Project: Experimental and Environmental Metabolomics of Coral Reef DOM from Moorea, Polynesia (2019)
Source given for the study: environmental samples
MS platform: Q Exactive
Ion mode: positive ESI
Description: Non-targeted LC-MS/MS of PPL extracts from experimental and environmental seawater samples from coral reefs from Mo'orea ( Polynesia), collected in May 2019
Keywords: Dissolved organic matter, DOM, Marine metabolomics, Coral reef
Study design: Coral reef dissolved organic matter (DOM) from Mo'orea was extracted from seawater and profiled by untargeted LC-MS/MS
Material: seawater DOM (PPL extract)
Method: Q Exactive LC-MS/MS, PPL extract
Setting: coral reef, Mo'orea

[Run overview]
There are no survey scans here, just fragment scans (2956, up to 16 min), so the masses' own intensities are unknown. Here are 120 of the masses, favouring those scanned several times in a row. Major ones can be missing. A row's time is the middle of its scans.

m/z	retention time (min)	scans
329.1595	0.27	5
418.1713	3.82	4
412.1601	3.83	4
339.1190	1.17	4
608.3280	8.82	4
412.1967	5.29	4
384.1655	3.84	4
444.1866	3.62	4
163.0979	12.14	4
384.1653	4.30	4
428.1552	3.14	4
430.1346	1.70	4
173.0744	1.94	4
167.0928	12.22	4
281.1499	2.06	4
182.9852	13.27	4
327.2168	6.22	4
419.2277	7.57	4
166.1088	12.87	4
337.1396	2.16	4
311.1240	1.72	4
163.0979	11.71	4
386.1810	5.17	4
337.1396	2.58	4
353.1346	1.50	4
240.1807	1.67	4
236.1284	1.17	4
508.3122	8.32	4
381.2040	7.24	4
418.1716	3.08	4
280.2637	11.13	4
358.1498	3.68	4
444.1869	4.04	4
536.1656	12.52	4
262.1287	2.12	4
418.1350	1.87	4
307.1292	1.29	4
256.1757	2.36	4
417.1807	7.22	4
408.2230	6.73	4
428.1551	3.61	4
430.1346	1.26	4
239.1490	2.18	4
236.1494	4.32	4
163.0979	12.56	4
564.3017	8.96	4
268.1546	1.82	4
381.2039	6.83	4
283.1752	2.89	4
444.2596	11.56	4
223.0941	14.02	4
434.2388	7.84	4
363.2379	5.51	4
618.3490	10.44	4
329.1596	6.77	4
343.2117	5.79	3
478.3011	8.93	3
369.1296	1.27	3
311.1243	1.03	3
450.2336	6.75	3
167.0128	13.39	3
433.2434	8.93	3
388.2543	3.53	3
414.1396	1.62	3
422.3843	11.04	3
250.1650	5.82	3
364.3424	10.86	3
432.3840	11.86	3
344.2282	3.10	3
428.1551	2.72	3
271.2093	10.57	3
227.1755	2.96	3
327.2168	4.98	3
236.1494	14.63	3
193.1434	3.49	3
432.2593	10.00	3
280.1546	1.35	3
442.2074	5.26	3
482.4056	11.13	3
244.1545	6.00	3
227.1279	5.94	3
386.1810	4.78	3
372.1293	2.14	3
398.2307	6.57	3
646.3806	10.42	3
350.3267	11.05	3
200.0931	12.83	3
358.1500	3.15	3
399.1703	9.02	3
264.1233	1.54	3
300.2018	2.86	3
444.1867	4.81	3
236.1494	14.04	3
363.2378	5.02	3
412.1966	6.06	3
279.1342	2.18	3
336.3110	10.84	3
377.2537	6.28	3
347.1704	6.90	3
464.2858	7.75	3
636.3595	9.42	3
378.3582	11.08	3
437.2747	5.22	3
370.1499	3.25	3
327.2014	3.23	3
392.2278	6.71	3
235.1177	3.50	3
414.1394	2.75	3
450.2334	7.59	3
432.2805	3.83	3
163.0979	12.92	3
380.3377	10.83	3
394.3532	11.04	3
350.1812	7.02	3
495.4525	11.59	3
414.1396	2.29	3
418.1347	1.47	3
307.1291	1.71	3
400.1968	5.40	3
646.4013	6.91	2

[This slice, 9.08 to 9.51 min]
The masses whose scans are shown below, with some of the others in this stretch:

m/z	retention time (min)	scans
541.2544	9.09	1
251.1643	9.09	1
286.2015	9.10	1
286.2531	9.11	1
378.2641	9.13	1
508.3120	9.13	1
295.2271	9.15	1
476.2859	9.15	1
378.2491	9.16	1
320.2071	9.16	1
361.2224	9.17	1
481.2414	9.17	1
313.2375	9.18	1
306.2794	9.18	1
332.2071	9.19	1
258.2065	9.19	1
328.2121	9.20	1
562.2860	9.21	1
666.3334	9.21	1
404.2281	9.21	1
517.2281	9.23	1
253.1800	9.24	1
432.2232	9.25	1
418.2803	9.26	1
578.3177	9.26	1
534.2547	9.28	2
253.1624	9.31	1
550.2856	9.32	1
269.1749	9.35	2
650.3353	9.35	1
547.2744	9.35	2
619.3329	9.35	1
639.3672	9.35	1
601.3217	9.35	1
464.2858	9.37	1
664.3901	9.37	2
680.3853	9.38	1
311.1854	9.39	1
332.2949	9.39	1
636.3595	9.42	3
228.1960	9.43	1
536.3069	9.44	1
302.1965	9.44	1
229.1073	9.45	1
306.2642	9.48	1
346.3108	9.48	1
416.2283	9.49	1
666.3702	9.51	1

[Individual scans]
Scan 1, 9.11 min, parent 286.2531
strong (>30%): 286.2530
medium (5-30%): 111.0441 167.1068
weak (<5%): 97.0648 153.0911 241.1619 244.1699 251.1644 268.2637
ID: No confident match or formula.

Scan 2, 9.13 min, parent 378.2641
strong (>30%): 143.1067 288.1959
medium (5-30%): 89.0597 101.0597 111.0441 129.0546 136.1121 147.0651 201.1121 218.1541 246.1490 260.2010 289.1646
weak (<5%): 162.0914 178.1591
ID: The ion is C22H36NO4+.
Peak assignments:
- 101.0597 C5H9O2+
- 111.0441 C6H7O2+
- 136.1121 C9H14N+
- 143.1067 C8H15O2+
- 147.0651 C6H11O4+
- 162.0914 C10H12NO+
- 178.1591 C12H20N+
- 201.1121 C10H17O4+
- 218.1541 C14H20NO+
- 246.1490 C15H20NO2+
- 260.2010 C17H26NO+
- 288.1959 C18H26NO2+ (loss of C4H10O2)

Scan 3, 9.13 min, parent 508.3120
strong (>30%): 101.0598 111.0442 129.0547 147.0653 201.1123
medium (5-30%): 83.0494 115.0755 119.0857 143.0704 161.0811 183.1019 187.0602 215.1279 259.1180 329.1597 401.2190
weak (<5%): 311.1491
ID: [M+NH4]+ of C24H42O10, probably O=C(CCCCC(=O)OCCCCOC(=O)CCCCC(=O)OCCCCO)OCCCCO. Likely class: Carboxylic acids and derivatives.
Structure candidates for C24H42O10 [M+NH4]+, most likely first:
- O=C(CCCCC(=O)OCCCCOC(=O)CCCCC(=O)OCCCCO)OCCCCO (75%)
- something else (25%)
Peak assignments:
- 83.0494 C5H7O+
- 101.0598 C5H9O2+
- 111.0442 C6H7O2+
- 115.0755 C6H11O2+
- 119.0857 C9H11+
- 143.0704 C7H11O3+
- 147.0653 C6H11O4+
- 161.0811 C7H13O4+
- 183.1019 C10H15O3+
- 187.0602 C8H11O5+
- 201.1123 C10H17O4+ from *C(=O)CCCCC(=O)OCCCCO
- 215.1279 C11H19O4+
- 259.1180 C12H19O6+

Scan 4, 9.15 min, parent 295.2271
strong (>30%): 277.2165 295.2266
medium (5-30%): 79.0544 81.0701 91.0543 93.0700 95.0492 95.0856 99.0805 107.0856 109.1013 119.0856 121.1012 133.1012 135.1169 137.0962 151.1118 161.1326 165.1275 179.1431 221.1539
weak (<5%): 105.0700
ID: The ion is C18H31O3+. Likely class: Fatty Acyls.
Peak assignments:
- 79.0544 C6H7+
- 81.0701 C6H9+
- 91.0543 C7H7+
- 93.0700 C7H9+
- 95.0492 C6H7O+
- 95.0856 C7H11+
- 99.0805 C6H11O+
- 105.0700 C8H9+
- 107.0856 C8H11+
- 109.1013 C8H13+
- 119.0856 C9H11+
- 121.1012 C9H13+
- 133.1012 C10H13+
- 135.1169 C10H15+
- 137.0962 C9H13O+
- 151.1118 C10H15O+
- 161.1326 C12H17+
- 165.1275 C11H17O+
- 179.1431 C12H19O+
- 221.1539 C14H21O2+ (loss of C4H10O)
- 277.2165 C18H29O2+ (loss of H2O)
- 295.2266 C18H31O3+ (precursor)

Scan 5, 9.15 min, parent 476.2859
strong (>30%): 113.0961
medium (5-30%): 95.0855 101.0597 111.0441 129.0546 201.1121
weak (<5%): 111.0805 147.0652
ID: C23H42NO9+; most likely C23H38O9 as [M+NH4]+. No structure assigned.
Peak assignments:
- 95.0855 C7H11+
- 101.0597 C5H9O2+
- 111.0441 C6H7O2+
- 111.0805 C7H11O+
- 113.0961 C7H13O+
- 147.0652 C6H11O4+
- 201.1121 C10H17O4+

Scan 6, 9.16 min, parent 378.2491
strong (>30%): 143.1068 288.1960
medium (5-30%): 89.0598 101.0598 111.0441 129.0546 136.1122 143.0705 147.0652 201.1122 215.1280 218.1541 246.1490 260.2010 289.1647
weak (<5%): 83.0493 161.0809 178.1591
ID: The ion is C18H36NO7+.
Peak assignments:
- 83.0493 C5H7O+
- 89.0598 C4H9O2+
- 101.0598 C5H9O2+
- 111.0441 C6H7O2+
- 143.0705 C7H11O3+
- 143.1068 C8H15O2+
- 147.0652 C6H11O4+
- 161.0809 C7H13O4+
- 178.1591 C12H20N+
- 201.1122 C10H17O4+
- 215.1280 C11H19O4+
- 246.1490 C15H20NO2+
- 260.2010 C17H26NO+
- 288.1960 C18H26NO2+
- 289.1647 C14H25O6+ (loss of C4H11NO)

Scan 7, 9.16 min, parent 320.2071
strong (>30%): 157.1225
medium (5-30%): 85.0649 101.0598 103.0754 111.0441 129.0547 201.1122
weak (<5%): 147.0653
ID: The ion is C15H30NO6+. Likely class: Fatty Acyls.
Peak assignments:
- 85.0649 C5H9O+
- 101.0598 C5H9O2+
- 103.0754 C5H11O2+
- 111.0441 C6H7O2+
- 147.0653 C6H11O4+
- 157.1225 C9H17O2+
- 201.1122 C10H17O4+

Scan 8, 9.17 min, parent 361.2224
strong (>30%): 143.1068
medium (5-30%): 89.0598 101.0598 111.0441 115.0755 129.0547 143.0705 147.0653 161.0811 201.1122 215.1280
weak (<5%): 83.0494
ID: [M+H]+ of C18H32O7; a weak lead is 6-[6-(6-hydroxyhexanoyloxy)hexanoyloxy]hexanoic acid, O=C(O)CCCCCOC(=O)CCCCCOC(=O)CCCCCO or something close to it. Likely class: Fatty Acyls.
Peak assignments:
- 83.0494 C5H7O+
- 89.0598 C4H9O2+
- 101.0598 C5H9O2+
- 111.0441 C6H7O2+
- 115.0755 C6H11O2+
- 143.0705 C7H11O3+
- 143.1068 C8H15O2+
- 147.0653 C6H11O4+
- 161.0811 C7H13O4+
- 201.1122 C10H17O4+
- 215.1280 C11H19O4+

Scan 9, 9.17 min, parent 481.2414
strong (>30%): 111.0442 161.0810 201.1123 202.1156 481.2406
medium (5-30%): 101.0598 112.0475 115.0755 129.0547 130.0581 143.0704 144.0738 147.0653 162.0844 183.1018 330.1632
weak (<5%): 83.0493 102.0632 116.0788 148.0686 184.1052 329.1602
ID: Comes out with scan 5, and the two masses fit one molecule, C23H38O9, as [M+NH4]+ there and [M+Na]+ here. That would make the ion C23H38NaO9+.
Peak assignments:
- 83.0493 C5H7O+
- 101.0598 C5H9O2+
- 111.0442 C6H7O2+
- 115.0755 C6H11O2+
- 143.0704 C7H11O3+
- 147.0653 C6H11O4+
- 161.0810 C7H13O4+
- 183.1018 C10H15O3+
- 201.1123 C10H17O4+
- 329.1602 C16H25O7+
- 481.2406 C23H38NaO9+ (precursor)

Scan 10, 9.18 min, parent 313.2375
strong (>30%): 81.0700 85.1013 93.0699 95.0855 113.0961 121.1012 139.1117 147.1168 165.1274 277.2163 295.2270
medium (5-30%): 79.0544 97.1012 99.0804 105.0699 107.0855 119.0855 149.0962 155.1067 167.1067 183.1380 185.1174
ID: The ion is C18H33O4+.
Peak assignments:
- 79.0544 C6H7+
- 81.0700 C6H9+
- 85.1013 C6H13+
- 93.0699 C7H9+
- 95.0855 C7H11+
- 97.1012 C7H13+
- 99.0804 C6H11O+
- 105.0699 C8H9+
- 107.0855 C8H11+
- 113.0961 C7H13O+
- 119.0855 C9H11+
- 121.1012 C9H13+
- 139.1117 C9H15O+
- 147.1168 C11H15+
- 149.0962 C10H13O+
- 155.1067 C9H15O2+
- 165.1274 C11H17O+
- 167.1067 C10H15O2+
- 183.1380 C11H19O2+
- 185.1174 C10H17O3+
- 277.2163 C18H29O2+ (loss of 2 H2O)
- 295.2270 C18H31O3+ (loss of H2O)

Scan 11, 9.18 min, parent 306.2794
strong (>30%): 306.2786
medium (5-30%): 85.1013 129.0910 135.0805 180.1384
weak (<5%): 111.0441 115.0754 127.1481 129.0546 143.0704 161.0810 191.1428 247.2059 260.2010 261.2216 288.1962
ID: C20H36NO+; most likely C20H35NO as [M+H]+. No structure assigned. Likely class: Benzene and substituted derivatives.
Peak assignments:
- 85.1013 C6H13+
- 127.1481 C9H19+
- 135.0805 C9H11O+
- 180.1384 C11H18NO+
- 191.1428 C13H19O+
- 247.2059 C17H27O+ (loss of C3H9N)
- 261.2216 C18H29O+ (loss of C2H7N)
- 306.2786 C20H36NO+ (precursor)

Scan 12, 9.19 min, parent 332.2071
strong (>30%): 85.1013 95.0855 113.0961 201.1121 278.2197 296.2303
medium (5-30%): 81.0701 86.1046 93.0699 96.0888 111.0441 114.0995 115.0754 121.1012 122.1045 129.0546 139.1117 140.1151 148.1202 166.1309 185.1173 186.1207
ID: The ion is C16H30NO6+. A better scan would help confirm this.

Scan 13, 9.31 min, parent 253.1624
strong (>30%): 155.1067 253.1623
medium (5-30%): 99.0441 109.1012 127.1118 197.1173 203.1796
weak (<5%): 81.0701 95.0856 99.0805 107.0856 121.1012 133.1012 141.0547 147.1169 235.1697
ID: Tentative composition C15H25OS+. This ion alone may not settle the call.

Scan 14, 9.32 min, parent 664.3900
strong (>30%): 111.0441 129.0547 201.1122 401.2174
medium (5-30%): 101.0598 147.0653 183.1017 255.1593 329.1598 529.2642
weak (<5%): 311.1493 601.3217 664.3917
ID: C32H58NO13+; most likely C32H54O13 as [M+NH4]+. No structure assigned.
Peak assignments:
- 101.0598 C5H9O2+
- 111.0441 C6H7O2+
- 147.0653 C6H11O4+
- 183.1017 C10H15O3+
- 201.1122 C10H17O4+
- 255.1593 C14H23O4+
- 311.1493 C16H23O6+
- 329.1598 C16H25O7+
- 401.2174 C20H33O8+
- 601.3217 C30H49O12+
- 664.3917 C32H58NO13+ (precursor)

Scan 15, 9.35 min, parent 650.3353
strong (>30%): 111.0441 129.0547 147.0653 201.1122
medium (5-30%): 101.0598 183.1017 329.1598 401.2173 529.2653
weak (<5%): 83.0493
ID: Tentative composition C37H48NO9+. This ion alone may not settle the call.
Peak assignments:
- 83.0493 C5H7O+
- 101.0598 C5H9O2+
- 111.0441 C6H7O2+
- 147.0653 C6H11O4+
- 183.1017 C10H15O3+
- 201.1122 C10H17O4+
- 329.1598 C16H25O7+
- 401.2173 C20H33O8+

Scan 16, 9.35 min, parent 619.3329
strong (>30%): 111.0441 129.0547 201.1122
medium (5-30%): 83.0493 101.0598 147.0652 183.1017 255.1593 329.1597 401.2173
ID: C30H51O13+; most likely C30H50O13 as [M+H]+. No structure assigned.
Structure candidates for C30H50O13 [M+H]+, most likely first:
- O=C(O)CCCCC(=O)OCCCCOC(=O)CCCCC(=O)OCCCCOC(=O)CCCCC(=O)OCCCCO (in silico) (17%)
- something else (83%)
Peak assignments:
- 83.0493 C5H7O+
- 101.0598 C5H9O2+
- 111.0441 C6H7O2+
- 147.0652 C6H11O4+
- 183.1017 C10H15O3+
- 201.1122 C10H17O4+
- 255.1593 C14H23O4+
- 329.1597 C16H25O7+
- 401.2173 C20H33O8+

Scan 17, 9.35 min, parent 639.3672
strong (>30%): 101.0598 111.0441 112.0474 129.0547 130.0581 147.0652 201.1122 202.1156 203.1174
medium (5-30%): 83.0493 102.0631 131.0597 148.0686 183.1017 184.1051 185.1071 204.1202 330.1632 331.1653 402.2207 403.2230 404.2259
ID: Small ions: 147.0652 C6H11O4+, 111.0441 C6H7O2+, 101.0598 C5H9O2+, 83.0493 C5H7O+.

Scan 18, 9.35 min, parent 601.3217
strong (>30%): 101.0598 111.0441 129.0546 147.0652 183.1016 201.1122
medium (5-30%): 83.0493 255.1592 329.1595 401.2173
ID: Appears at about the same time as scan 16, and together they fit one molecule, C30H50O13, as [M+H]+ there and [M+H-H2O]+ here. Going by this scan only: [M+H]+ of C30H48O12; probably (AA-BD)3 cyclic, O=C1CCCCC(=O)OCCCCOC(=O)CCCCC(=O)OCCCCOC(=O)CCCCC(=O)OCCCCO1 or a near isomer. Likely class: Carboxylic acids and derivatives.
Structure candidates for C30H48O12 [M+H]+, most likely first:
- (AA-BD)3 cyclic, O=C1CCCCC(=O)OCCCCOC(=O)CCCCC(=O)OCCCCOC(=O)CCCCC(=O)OCCCCO1 (46%)
- something else (54%)
Peak assignments:
- 83.0493 C5H7O+
- 101.0598 C5H9O2+
- 111.0441 C6H7O2+
- 147.0652 C6H11O4+
- 183.1016 C10H15O3+
- 201.1122 C10H17O4+
- 255.1592 C14H23O4+
- 329.1595 C16H25O7+
- 401.2173 C20H33O8+

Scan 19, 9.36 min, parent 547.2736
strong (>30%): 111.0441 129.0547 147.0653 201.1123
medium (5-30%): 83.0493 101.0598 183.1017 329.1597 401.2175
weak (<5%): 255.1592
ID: C26H43O12+; most likely C26H42O12 as [M+H]+. No structure assigned. Likely class: Carboxylic acids and derivatives.
Structure candidates for C26H42O12 [M+H]+, most likely first:
- O=C(O)CCCCC(=O)OCCCCOC(=O)CCCCC(=O)OCCCCOC(=O)CCCCC(=O)O (in silico) (16%)
- something else (84%)
Peak assignments:
- 83.0493 C5H7O+
- 101.0598 C5H9O2+
- 111.0441 C6H7O2+
- 147.0653 C6H11O4+
- 183.1017 C10H15O3+
- 201.1123 C10H17O4+
- 255.1592 C14H23O4+
- 329.1597 C16H25O7+
- 401.2175 C20H33O8+

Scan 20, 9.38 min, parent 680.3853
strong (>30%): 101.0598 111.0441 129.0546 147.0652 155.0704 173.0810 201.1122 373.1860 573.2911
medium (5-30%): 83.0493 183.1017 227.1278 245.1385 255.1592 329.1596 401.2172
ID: C32H58NO14+; most likely C32H54O14 as [M+NH4]+. No structure assigned.
Peak assignments:
- 83.0493 C5H7O+
- 101.0598 C5H9O2+
- 111.0441 C6H7O2+
- 147.0652 C6H11O4+
- 155.0704 C8H11O3+
- 173.0810 C8H13O4+
- 183.1017 C10H15O3+
- 201.1122 C10H17O4+
- 227.1278 C12H19O4+
- 245.1385 C12H21O5+
- 255.1592 C14H23O4+
- 329.1596 C16H25O7+
- 373.1860 C18H29O8+
- 401.2172 C20H33O8+

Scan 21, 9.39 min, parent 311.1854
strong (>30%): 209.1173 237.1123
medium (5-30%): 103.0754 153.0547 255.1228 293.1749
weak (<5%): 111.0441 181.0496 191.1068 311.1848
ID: C17H27O5+; most likely C17H26O5 as [M+H]+. No structure assigned.
Peak assignments:
- 103.0754 C5H11O2+
- 111.0441 C6H7O2+
- 153.0547 C8H9O3+
- 181.0496 C9H9O4+
- 191.1068 C12H15O2+
- 209.1173 C12H17O3+
- 237.1123 C13H17O4+ (loss of C4H10O)
- 255.1228 C13H19O5+ (loss of C4H8)
- 293.1749 C17H25O4+ (loss of H2O)
- 311.1848 C17H27O5+ (precursor)

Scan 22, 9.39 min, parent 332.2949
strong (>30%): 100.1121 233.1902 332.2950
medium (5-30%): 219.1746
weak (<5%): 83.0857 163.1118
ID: C22H38NO+; most likely C22H37NO as [M+H]+. No structure assigned.
Peak assignments:
- 83.0857 C6H11+
- 100.1121 C6H14N+
- 163.1118 C11H15O+
- 219.1746 C15H23O+
- 233.1902 C16H25O+ (loss of C6H13N)
- 332.2950 C22H38NO+ (precursor)

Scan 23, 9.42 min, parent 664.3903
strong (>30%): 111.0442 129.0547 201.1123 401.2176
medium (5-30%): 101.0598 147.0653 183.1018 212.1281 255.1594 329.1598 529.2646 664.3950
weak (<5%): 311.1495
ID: C32H58NO13+; most likely C32H54O13 as [M+NH4]+. No structure assigned.
Peak assignments:
- 101.0598 C5H9O2+
- 111.0442 C6H7O2+
- 147.0653 C6H11O4+
- 183.1018 C10H15O3+
- 201.1123 C10H17O4+
- 212.1281 C11H18NO3+
- 255.1594 C14H23O4+
- 311.1495 C16H23O6+
- 329.1598 C16H25O7+
- 401.2176 C20H33O8+
- 664.3950 C32H58NO13+ (precursor)

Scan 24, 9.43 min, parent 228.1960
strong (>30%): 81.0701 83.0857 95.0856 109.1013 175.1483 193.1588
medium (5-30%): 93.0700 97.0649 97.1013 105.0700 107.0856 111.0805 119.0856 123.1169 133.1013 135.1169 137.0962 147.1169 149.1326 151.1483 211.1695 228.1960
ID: The ion is C13H26NO2+. Likely class: Fatty Acyls.
Peak assignments:
- 81.0701 C6H9+
- 83.0857 C6H11+
- 93.0700 C7H9+
- 95.0856 C7H11+
- 97.0649 C6H9O+
- 97.1013 C7H13+
- 105.0700 C8H9+
- 107.0856 C8H11+
- 109.1013 C8H13+
- 111.0805 C7H11O+
- 119.0856 C9H11+
- 123.1169 C9H15+
- 133.1013 C10H13+
- 135.1169 C10H15+
- 147.1169 C11H15+
- 149.1326 C11H17+
- 151.1483 C11H19+ (loss of C2H7NO2)
- 175.1483 C13H19+ (loss of 2 H2O + NH3)
- 193.1588 C13H21O+ (loss of H2O + NH3)
- 211.1695 C13H23O2+ (loss of NH3)
- 228.1960 C13H26NO2+ (precursor)

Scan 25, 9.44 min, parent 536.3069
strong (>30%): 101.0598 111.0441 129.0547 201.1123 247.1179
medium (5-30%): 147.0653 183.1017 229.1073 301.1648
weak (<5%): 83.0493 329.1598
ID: C25H46NO11+; most likely C25H42O11 as [M+NH4]+. No structure assigned.
Peak assignments:
- 83.0493 C5H7O+
- 101.0598 C5H9O2+
- 111.0441 C6H7O2+
- 147.0653 C6H11O4+
- 183.1017 C10H15O3+
- 201.1123 C10H17O4+
- 229.1073 C11H17O5+
- 247.1179 C11H19O6+
- 301.1648 C15H25O6+
- 329.1598 C16H25O7+

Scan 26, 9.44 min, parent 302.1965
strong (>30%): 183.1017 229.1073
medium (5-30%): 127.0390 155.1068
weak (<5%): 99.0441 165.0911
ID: C15H28NO5+; most likely C15H24O5 as [M+NH4]+. No structure assigned.
Peak assignments:
- 99.0441 C5H7O2+
- 127.0390 C6H7O3+
- 155.1068 C9H15O2+
- 165.0911 C10H13O2+
- 183.1017 C10H15O3+
- 229.1073 C11H17O5+ (loss of C4H11N)

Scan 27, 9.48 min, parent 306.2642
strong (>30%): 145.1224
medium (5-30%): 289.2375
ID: Tentative composition C16H36NO4+.
Peak assignments:
- 145.1224 C8H17O2+
- 289.2375 C16H33O4+ (loss of NH3)

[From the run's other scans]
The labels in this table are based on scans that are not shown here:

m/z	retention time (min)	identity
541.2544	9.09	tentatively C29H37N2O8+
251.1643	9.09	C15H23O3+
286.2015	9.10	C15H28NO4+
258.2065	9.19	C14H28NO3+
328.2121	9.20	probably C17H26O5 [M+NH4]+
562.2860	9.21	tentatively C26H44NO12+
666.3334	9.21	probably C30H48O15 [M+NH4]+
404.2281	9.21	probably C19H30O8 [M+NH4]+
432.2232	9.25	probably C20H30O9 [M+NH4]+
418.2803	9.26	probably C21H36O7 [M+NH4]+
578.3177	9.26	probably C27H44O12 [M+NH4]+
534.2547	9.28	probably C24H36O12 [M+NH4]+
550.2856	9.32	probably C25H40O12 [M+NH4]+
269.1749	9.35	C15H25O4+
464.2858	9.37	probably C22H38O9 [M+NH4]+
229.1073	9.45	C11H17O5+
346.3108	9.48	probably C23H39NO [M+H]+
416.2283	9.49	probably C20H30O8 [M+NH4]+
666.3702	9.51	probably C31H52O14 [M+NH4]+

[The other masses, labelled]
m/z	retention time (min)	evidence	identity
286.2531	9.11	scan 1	unknown
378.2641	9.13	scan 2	C22H36NO4+
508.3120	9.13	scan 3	likely O=C(CCCCC(=O)OCCCCOC(=O)CCCCC(=O)OCCCCO)OCCCCO, C24H42O10 [M+NH4]+, usually a lab contaminant
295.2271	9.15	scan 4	C18H31O3+
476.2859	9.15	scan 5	probably C23H38O9 [M+NH4]+
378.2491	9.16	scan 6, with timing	probably [M+NH4]+ of the molecule that gives 361.2224 (C18H32O7), usually a lab contaminant
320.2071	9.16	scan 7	C15H30NO6+
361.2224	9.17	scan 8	tentatively 6-[6-(6-hydroxyhexanoyloxy)hexanoyloxy]hexanoic acid or an isomer, C18H32O7 [M+H]+, usually a lab contaminant
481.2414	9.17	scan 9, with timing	probably [M+Na]+ of the molecule that gives 476.2859 (C23H38O9)
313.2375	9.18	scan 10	C18H33O4+
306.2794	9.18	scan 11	probably C20H35NO [M+H]+
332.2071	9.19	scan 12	probably C16H30NO6+
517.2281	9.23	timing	probably [M+H]+ of the molecule that gives 534.2547 (C24H36O12)
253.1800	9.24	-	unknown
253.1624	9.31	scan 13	tentatively C15H25OS+
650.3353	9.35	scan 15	tentatively C37H48NO9+
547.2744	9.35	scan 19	probably C26H42O12 [M+H]+
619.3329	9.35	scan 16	probably C30H50O13 [M+H]+
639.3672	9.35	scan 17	unknown
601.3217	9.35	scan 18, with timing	likely (AA-BD)3 cyclic or an isomer, C30H48O12 [M+H]+, usually a lab contaminant, though it may just be [M+H-H2O]+ of the molecule that gives 619.3329 (C30H50O13)
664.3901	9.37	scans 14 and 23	probably C32H54O13 [M+NH4]+
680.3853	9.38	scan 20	probably C32H54O14 [M+NH4]+
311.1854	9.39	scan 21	probably C17H26O5 [M+H]+
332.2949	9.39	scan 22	probably C22H37NO [M+H]+
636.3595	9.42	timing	probably [M+NH4]+ of the molecule that gives 619.3329 (C30H50O13)
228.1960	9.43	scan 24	C13H26NO2+
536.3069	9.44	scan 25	probably C25H42O11 [M+NH4]+
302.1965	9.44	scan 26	probably C15H24O5 [M+NH4]+
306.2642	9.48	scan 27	tentatively C16H36NO4+

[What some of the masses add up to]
- At 9.15 min, 2 masses probably come from one molecule, C23H38O9: 476.2859 [M+NH4]+ and 481.2414 [M+Na]+.
- At 9.17 min, 2 masses probably come from one molecule, tentatively 6-[6-(6-hydroxyhexanoyloxy)hexanoyloxy]hexanoic acid or an isomer (C18H32O7), usually a lab contaminant: 361.2224 [M+H]+ and 378.2491 [M+NH4]+.
- At 9.28 min, 2 masses probably come from one molecule, C24H36O12: 534.2547 [M+NH4]+ and 517.2281 [M+H]+.
- At 9.35 min, 2 masses probably come from one molecule, C30H50O13: 619.3329 [M+H]+ and 636.3595 [M+NH4]+.